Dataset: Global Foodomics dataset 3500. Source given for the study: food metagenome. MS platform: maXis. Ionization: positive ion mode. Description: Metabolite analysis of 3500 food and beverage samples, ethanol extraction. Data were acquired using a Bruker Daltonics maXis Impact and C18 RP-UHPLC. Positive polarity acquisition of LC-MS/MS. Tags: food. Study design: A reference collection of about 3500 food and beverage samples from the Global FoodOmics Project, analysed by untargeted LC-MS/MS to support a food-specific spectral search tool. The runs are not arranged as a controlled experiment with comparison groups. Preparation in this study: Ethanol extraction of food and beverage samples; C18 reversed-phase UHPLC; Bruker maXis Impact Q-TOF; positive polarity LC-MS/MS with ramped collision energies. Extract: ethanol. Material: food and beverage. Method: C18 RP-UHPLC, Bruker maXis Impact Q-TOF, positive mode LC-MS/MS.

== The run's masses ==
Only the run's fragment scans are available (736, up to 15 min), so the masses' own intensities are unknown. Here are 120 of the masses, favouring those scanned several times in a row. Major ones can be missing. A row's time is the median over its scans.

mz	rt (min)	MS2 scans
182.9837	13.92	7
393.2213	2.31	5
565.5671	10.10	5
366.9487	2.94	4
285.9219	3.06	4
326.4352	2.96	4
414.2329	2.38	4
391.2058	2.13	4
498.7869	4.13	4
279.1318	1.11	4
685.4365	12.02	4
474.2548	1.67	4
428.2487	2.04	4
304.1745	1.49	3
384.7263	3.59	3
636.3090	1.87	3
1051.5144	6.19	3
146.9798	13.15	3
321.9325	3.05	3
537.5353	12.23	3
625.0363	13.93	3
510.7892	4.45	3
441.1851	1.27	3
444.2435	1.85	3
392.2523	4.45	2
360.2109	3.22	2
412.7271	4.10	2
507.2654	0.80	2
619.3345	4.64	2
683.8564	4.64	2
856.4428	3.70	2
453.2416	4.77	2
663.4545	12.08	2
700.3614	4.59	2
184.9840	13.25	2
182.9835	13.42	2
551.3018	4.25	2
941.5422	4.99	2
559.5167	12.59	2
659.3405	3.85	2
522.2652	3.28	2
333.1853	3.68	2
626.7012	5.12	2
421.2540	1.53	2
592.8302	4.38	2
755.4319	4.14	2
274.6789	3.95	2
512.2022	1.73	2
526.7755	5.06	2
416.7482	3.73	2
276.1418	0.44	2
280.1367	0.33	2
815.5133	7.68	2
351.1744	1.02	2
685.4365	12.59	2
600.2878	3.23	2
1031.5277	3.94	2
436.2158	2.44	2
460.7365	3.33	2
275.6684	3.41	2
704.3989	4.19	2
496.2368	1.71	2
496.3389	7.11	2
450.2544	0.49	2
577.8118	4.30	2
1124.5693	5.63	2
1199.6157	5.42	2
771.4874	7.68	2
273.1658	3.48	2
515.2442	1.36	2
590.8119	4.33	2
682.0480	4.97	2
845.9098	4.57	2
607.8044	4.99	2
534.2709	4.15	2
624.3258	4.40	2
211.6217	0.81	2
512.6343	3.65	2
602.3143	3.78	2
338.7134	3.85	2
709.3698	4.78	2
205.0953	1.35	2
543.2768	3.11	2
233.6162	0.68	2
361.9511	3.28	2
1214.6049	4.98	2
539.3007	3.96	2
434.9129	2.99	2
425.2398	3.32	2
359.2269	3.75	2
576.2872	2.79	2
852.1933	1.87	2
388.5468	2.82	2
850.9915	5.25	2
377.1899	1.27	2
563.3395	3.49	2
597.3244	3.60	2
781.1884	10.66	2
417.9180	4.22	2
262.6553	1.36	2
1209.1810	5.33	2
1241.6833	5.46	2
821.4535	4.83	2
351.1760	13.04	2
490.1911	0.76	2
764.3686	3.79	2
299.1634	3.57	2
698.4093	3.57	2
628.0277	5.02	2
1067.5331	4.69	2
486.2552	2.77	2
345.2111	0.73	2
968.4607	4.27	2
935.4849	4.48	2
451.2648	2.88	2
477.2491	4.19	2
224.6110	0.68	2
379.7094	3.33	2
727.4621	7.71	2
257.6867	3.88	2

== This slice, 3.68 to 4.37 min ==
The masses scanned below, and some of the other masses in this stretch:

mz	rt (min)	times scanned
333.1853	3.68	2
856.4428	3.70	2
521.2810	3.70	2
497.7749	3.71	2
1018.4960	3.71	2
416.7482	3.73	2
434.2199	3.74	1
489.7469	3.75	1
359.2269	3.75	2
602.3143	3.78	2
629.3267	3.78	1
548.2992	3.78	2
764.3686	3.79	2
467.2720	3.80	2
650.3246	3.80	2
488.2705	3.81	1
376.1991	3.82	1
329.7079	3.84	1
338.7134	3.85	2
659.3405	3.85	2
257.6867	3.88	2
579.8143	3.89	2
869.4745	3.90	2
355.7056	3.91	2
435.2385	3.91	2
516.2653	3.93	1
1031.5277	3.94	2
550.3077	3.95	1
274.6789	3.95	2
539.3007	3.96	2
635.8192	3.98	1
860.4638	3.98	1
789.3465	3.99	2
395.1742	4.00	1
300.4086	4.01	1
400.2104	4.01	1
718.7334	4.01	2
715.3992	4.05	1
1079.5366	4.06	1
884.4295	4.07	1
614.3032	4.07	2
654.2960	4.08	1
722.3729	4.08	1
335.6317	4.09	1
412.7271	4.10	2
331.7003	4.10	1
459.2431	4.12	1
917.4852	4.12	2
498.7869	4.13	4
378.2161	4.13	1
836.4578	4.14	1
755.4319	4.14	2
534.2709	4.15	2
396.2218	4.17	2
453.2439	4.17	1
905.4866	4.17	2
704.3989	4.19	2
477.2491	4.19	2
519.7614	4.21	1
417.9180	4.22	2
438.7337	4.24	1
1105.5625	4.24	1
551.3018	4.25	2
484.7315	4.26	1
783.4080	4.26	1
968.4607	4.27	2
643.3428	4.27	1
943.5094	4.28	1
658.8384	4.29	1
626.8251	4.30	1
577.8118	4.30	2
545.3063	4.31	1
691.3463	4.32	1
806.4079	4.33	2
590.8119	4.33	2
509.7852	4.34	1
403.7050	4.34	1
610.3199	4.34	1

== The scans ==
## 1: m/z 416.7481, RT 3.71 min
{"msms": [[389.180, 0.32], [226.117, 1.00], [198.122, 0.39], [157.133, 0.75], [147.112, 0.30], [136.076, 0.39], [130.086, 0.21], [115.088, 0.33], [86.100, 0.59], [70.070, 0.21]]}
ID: Small ions: 115.088 C5H11N2O+.

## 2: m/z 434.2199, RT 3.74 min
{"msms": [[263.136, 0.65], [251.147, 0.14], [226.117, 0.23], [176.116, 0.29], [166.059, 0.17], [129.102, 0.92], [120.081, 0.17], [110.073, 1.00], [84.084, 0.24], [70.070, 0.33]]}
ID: Tentative composition C20H33N3NaO6+. This ion alone may not settle the call. (p = 0.63).
Annotated peaks: m/z 120.081 C8H10N+ | m/z 129.102 C6H13N2O+ | m/z 166.059 C5H9N3NaO2+ | m/z 176.116 C8H15N3Na+ | m/z 251.147 C11H23O6+ | m/z 263.136 C12H20N2NaO3+

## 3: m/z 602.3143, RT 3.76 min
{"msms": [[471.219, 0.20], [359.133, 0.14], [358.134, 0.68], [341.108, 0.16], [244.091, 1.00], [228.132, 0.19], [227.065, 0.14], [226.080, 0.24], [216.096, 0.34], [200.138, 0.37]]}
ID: Tentatively CC(C)CC(NC(=O)C(CC(C)C)NC(=O)C(CC(N)=O)NC(=O)C(CCC(=O)O)NC(=O)C(N)CC(N)=O)C(=O)O or a related isomer (C25H43N7O10, [M+H]+). (p = 0.52).
Chance of each structure for C25H43N7O10 [M+H]+: CC(C)CC(NC(=O)C(CC(C)C)NC(=O)C(CC(N)=O)NC(=O)C(CCC(=O)O)NC(=O)C(N)CC(N)=O)C(=O)O: 18% | CCC(C)C(NC(=O)C(CC(N)=O)NC(=O)C(CCC(=O)O)NC(=O)C(N)CC(N)=O)C(=O)NC(CC(C)C)C(=O)O (in silico): 3% | none of these: 79%

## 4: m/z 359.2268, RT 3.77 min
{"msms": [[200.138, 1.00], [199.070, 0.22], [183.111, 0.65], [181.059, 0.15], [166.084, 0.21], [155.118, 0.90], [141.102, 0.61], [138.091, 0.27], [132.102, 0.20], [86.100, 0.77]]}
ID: C16H31N4O5+; most likely C16H30N4O5 as [M+H]+. No structure assigned. (p = 0.97).
Annotated peaks: m/z 132.102 C6H14NO2+ | m/z 138.091 C8H12NO+ | m/z 141.102 C7H13N2O+ | m/z 155.118 C8H15N2O+ | m/z 199.070 C8H11N2O4+ | m/z 200.138 C9H18N3O2+

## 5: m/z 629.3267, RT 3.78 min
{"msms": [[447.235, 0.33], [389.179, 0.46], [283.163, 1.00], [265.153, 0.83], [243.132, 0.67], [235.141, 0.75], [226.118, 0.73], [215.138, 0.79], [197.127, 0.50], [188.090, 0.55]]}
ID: Unknown.

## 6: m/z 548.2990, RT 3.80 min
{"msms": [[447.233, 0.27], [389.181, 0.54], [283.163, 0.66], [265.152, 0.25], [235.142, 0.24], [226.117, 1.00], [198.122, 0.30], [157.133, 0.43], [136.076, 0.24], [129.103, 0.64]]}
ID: No confident match or formula.

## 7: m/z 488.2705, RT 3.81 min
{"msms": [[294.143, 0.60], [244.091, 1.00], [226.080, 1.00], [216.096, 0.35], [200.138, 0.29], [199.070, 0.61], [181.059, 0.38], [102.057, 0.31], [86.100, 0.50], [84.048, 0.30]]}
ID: C21H38N5O8+; most likely C21H37N5O8 as [M+H]+. No structure assigned. (p = 1.00).
Annotated peaks: m/z 102.057 C4H8NO2+ | m/z 200.138 C9H18N3O2+
Chance of each structure for C21H37N5O8 [M+H]+: CC(C)CC(NC(=O)C(CC(C)C)NC(=O)C(CC(N)=O)NC(=O)C(N)CCC(=O)O)C(=O)O (in silico): 6% | CCC(C)C(NC(=O)C(CC(N)=O)NC(=O)C(N)CCC(=O)O)C(=O)NC(CC(C)C)C(=O)O (in silico): 5% | CCC(C)C(NC(=O)C(CC(C)C)NC(=O)C(CC(N)=O)NC(=O)C(N)CCC(=O)O)C(=O)O (in silico): 3% | none of these: 86%

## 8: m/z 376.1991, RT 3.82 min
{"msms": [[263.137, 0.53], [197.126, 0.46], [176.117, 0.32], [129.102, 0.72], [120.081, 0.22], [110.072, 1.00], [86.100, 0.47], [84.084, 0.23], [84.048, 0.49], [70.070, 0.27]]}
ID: Unknown.

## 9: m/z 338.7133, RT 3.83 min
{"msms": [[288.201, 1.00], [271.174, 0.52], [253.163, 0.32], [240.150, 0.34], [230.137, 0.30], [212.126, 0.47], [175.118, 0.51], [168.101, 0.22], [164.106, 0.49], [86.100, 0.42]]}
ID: Unassigned.

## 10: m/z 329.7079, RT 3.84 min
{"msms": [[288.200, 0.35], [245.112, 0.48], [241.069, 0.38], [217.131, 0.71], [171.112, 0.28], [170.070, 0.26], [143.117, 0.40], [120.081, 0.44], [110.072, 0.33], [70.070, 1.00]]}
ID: No annotation.

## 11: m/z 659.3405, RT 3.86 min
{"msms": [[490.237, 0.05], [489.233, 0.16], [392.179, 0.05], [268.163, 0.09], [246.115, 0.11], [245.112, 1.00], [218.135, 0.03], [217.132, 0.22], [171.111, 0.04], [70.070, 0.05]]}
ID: Likely CC(NC(=O)C(N)C(C)C)C(=O)N1CCCC1C(=O)NC(Cc1ccccc1)C(=O)N1CCCC1C(=O)NC(CCC(=O)O)C(=O)O or a close isomer (C32H46N6O9, [M+H]+). (p = 0.80)

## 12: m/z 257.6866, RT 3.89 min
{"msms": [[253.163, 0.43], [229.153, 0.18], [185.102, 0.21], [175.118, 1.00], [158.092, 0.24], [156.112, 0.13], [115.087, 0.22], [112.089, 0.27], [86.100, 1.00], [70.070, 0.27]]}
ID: Not annotated.

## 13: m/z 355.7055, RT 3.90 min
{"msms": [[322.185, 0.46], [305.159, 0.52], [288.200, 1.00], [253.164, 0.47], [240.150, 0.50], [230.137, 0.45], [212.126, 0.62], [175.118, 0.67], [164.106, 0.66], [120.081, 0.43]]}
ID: Not annotated.

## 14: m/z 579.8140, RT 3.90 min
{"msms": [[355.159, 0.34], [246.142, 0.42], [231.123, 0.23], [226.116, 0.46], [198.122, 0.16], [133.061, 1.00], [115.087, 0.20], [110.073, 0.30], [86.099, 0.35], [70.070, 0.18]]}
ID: Small ions: 115.087 C5H11N2O+.

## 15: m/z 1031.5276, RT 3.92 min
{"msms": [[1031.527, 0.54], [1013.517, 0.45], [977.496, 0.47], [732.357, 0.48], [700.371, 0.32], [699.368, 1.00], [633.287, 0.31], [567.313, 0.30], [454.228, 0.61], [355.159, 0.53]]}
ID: Mass differences fit H2O to 1013.517, 3 H2O to 977.496.

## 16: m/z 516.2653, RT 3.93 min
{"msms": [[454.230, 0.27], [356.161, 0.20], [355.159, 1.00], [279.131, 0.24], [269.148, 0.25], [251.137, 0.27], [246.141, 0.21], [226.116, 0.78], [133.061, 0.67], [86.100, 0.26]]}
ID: Tentative composition C27H38N3O7+. A better scan would help confirm this. (p = 0.58).
Annotated peaks: m/z 133.061 C4H9N2O3+ | m/z 269.148 C13H21N2O4+ | m/z 454.230 C25H32N3O5+

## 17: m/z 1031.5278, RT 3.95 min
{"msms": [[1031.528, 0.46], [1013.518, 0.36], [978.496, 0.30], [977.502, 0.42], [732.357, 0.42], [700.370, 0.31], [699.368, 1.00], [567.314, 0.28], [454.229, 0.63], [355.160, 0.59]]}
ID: Mass differences fit H2O to 1013.518, 3 H2O to 977.502.

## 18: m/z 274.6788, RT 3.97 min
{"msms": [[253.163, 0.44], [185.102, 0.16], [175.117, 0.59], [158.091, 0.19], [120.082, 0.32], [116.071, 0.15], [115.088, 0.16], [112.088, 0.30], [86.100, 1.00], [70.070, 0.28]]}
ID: No confident match or formula.

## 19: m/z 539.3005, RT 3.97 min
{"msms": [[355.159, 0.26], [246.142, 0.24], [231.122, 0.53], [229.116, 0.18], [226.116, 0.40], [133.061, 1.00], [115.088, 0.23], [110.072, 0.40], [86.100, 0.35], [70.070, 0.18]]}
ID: Small ions: 115.088 C5H11N2O+.

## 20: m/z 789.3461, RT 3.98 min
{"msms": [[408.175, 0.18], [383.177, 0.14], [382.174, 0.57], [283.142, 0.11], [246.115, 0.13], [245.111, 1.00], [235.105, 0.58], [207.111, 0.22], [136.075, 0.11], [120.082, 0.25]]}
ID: Likely CC(N)C(=O)NC(Cc1ccc(O)cc1)C(=O)NC(Cc1ccccc1)C(=O)NC(Cc1ccc(O)cc1)C(=O)N1CCCC1C(=O)NC(CCC(=O)O)C(=O)O or a close isomer (C40H48N6O11, [M+H]+). (p = 0.76).
Annotated peaks: m/z 120.082 C8H10N+ | m/z 136.075 C8H10NO+

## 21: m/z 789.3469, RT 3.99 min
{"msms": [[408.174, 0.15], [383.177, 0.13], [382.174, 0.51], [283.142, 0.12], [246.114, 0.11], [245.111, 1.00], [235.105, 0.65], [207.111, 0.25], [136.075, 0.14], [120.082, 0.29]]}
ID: Likely CC(N)C(=O)NC(Cc1ccc(O)cc1)C(=O)NC(Cc1ccccc1)C(=O)NC(Cc1ccc(O)cc1)C(=O)N1CCCC1C(=O)NC(CCC(=O)O)C(=O)O or a close isomer (C40H48N6O11, [M+H]+). (p = 0.76).
Annotated peaks: m/z 120.082 C8H10N+ | m/z 136.075 C8H10NO+

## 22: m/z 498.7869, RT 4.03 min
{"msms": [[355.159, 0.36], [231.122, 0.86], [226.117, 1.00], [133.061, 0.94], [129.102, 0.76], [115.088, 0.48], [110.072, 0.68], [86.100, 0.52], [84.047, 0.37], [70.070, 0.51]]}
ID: Small ions: 115.088 C5H11N2O+.

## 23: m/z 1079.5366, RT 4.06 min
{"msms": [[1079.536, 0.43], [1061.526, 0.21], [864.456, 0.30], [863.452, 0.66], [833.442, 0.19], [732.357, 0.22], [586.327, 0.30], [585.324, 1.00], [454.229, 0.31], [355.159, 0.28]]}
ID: Mass differences fit H2O to 1061.526.

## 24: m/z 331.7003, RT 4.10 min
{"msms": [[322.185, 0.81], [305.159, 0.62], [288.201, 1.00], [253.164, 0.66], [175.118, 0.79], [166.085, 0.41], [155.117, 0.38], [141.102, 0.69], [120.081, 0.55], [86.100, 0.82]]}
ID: Unassigned.

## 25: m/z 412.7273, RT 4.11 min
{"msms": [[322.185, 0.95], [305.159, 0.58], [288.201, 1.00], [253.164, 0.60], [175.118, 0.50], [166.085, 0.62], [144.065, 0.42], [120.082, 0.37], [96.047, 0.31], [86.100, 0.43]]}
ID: Small ions: 120.082 C8H10N+. Often a marker: 120.082 (phenylalanine immonium); isomers are possible.

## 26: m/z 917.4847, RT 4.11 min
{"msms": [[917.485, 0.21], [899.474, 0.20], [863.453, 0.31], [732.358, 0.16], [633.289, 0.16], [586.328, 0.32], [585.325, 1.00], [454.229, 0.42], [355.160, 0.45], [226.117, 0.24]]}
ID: Mass differences fit H2O to 899.474, 3 H2O to 863.453.

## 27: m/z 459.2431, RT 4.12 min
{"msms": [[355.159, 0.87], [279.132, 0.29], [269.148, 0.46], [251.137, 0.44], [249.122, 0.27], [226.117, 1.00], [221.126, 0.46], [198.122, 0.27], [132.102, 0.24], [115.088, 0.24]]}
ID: Small ions: 115.088 C5H11N2O+.

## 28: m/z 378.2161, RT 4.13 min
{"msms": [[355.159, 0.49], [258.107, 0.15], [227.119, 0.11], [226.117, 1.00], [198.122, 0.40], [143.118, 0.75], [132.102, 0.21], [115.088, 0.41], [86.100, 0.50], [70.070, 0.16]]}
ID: Small ions: 115.088 C5H11N2O+.

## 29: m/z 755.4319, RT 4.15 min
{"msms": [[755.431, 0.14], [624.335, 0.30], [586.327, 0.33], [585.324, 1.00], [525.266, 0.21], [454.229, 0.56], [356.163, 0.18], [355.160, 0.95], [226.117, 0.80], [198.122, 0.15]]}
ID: C34H59N8O11+; most likely C34H58N8O11 as [M+H]+. No structure assigned. (p = 0.91)

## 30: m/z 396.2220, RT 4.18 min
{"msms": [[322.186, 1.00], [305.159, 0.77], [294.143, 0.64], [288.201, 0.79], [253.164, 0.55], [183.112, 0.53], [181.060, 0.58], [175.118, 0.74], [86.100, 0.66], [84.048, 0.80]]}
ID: Mass differences fit C3H9NO2 to 305.159.

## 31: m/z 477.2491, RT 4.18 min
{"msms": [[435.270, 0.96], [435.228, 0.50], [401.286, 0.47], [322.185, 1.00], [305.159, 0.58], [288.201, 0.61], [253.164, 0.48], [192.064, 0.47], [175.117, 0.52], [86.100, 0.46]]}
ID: Unknown.

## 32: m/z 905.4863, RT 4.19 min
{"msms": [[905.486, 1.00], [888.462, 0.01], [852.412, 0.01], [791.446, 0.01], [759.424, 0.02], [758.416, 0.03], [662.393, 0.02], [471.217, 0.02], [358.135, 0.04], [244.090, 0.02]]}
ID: Mass differences fit NH3 to 888.462.

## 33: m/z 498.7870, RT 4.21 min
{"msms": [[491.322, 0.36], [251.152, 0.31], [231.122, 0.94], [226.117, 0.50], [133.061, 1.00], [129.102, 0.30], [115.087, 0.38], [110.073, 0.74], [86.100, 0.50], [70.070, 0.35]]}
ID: Small ions: 115.087 C5H11N2O+.

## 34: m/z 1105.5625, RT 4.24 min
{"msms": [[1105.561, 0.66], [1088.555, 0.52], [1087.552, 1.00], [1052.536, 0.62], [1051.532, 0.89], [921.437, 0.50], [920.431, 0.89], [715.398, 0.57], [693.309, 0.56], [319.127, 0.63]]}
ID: Mass differences fit H2O to 1087.552, 3 H2O to 1051.532.

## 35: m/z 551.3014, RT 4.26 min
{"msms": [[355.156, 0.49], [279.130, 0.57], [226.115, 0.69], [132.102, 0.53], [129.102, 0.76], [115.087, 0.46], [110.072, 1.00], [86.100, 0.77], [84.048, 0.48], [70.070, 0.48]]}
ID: Small ions: 115.087 C5H11N2O+.

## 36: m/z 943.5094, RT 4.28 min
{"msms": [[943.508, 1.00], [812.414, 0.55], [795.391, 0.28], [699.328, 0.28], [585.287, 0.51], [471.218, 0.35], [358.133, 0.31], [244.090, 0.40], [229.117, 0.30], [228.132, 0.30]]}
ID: Tentative composition C41H71N10O15+. (p = 0.67)

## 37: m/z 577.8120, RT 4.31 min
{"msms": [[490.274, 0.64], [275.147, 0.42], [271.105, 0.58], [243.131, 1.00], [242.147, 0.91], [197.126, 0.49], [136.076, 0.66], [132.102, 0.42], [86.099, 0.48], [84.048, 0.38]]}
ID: No confident match or formula.

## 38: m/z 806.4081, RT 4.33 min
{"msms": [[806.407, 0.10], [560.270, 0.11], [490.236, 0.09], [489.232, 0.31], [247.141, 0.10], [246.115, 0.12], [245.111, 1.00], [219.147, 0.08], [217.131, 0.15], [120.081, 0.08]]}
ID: Tentatively CC(NC(=O)C(NC(=O)C(N)Cc1ccccc1)C(C)C)C(=O)N1CCCC1C(=O)NC(Cc1ccccc1)C(=O)N1CCCC1C(=O)NC(CCC(=O)O)C(=O)O or a related isomer (C41H55N7O10, [M+H]+). (p = 0.60).
Annotated peaks: m/z 120.081 C8H10N+ | m/z 219.147 C8H19N4O3+ | m/z 247.141 C9H19N4O4+ | m/z 806.407 C41H56N7O10+ (precursor)

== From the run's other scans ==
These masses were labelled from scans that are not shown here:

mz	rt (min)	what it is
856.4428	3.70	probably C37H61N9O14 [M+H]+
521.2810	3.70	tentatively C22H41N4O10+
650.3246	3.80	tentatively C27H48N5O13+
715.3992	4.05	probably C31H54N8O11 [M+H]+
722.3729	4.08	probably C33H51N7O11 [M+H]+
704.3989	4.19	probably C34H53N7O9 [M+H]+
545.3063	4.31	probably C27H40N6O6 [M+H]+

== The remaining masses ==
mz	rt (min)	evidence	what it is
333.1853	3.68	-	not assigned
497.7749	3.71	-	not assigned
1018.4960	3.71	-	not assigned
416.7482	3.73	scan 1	not assigned
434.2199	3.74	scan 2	tentatively C20H33N3NaO6+
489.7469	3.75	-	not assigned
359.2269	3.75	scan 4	probably C16H30N4O5 [M+H]+
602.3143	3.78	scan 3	tentatively CC(C)CC(NC(=O)C(CC(C)C)NC(=O)C(CC(N)=O)NC(=O)C(CCC(=O)O)NC(=O)C(N)CC(N)=O)C(=O)O or an isomer, C25H43N7O10 [M+H]+
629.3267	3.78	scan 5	not assigned
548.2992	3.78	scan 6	not assigned
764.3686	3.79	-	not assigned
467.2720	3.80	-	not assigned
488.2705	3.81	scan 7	probably C21H37N5O8 [M+H]+
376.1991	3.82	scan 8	not assigned
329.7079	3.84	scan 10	not assigned
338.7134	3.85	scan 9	not assigned
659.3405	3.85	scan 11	likely CC(NC(=O)C(N)C(C)C)C(=O)N1CCCC1C(=O)NC(Cc1ccccc1)C(=O)N1CCCC1C(=O)NC(CCC(=O)O)C(=O)O or an isomer, C32H46N6O9 [M+H]+
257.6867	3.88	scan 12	not assigned
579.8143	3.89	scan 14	not assigned
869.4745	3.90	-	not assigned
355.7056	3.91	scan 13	not assigned
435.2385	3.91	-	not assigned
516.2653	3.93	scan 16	tentatively C27H38N3O7+
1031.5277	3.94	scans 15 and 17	not assigned
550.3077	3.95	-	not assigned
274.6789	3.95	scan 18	not assigned
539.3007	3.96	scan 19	not assigned
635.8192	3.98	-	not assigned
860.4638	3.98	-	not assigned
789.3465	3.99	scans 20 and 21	likely CC(N)C(=O)NC(Cc1ccc(O)cc1)C(=O)NC(Cc1ccccc1)C(=O)NC(Cc1ccc(O)cc1)C(=O)N1CCCC1C(=O)NC(CCC(=O)O)C(=O)O or an isomer, C40H48N6O11 [M+H]+
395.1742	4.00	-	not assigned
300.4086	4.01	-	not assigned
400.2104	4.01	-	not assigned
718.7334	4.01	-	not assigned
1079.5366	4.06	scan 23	not assigned
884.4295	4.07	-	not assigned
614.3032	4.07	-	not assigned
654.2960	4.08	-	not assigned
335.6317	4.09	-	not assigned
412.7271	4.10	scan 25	not assigned
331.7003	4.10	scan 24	not assigned
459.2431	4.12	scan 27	not assigned
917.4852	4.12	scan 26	not assigned
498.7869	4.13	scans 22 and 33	not assigned
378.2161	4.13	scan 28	not assigned
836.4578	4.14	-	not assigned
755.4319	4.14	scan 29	probably C34H58N8O11 [M+H]+
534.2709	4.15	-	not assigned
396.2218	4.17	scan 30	not assigned
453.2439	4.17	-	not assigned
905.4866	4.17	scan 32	not assigned
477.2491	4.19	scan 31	not assigned
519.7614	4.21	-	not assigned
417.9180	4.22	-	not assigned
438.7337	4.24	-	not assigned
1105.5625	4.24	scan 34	not assigned
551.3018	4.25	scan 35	not assigned
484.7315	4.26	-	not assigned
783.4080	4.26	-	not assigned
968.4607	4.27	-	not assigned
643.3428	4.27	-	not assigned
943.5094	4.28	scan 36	tentatively C41H71N10O15+
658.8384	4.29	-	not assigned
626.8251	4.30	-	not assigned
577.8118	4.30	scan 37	not assigned
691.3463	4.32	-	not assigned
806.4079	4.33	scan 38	tentatively CC(NC(=O)C(NC(=O)C(N)Cc1ccccc1)C(C)C)C(=O)N1CCCC1C(=O)NC(Cc1ccccc1)C(=O)N1CCCC1C(=O)NC(CCC(=O)O)C(=O)O or an isomer, C41H55N7O10 [M+H]+
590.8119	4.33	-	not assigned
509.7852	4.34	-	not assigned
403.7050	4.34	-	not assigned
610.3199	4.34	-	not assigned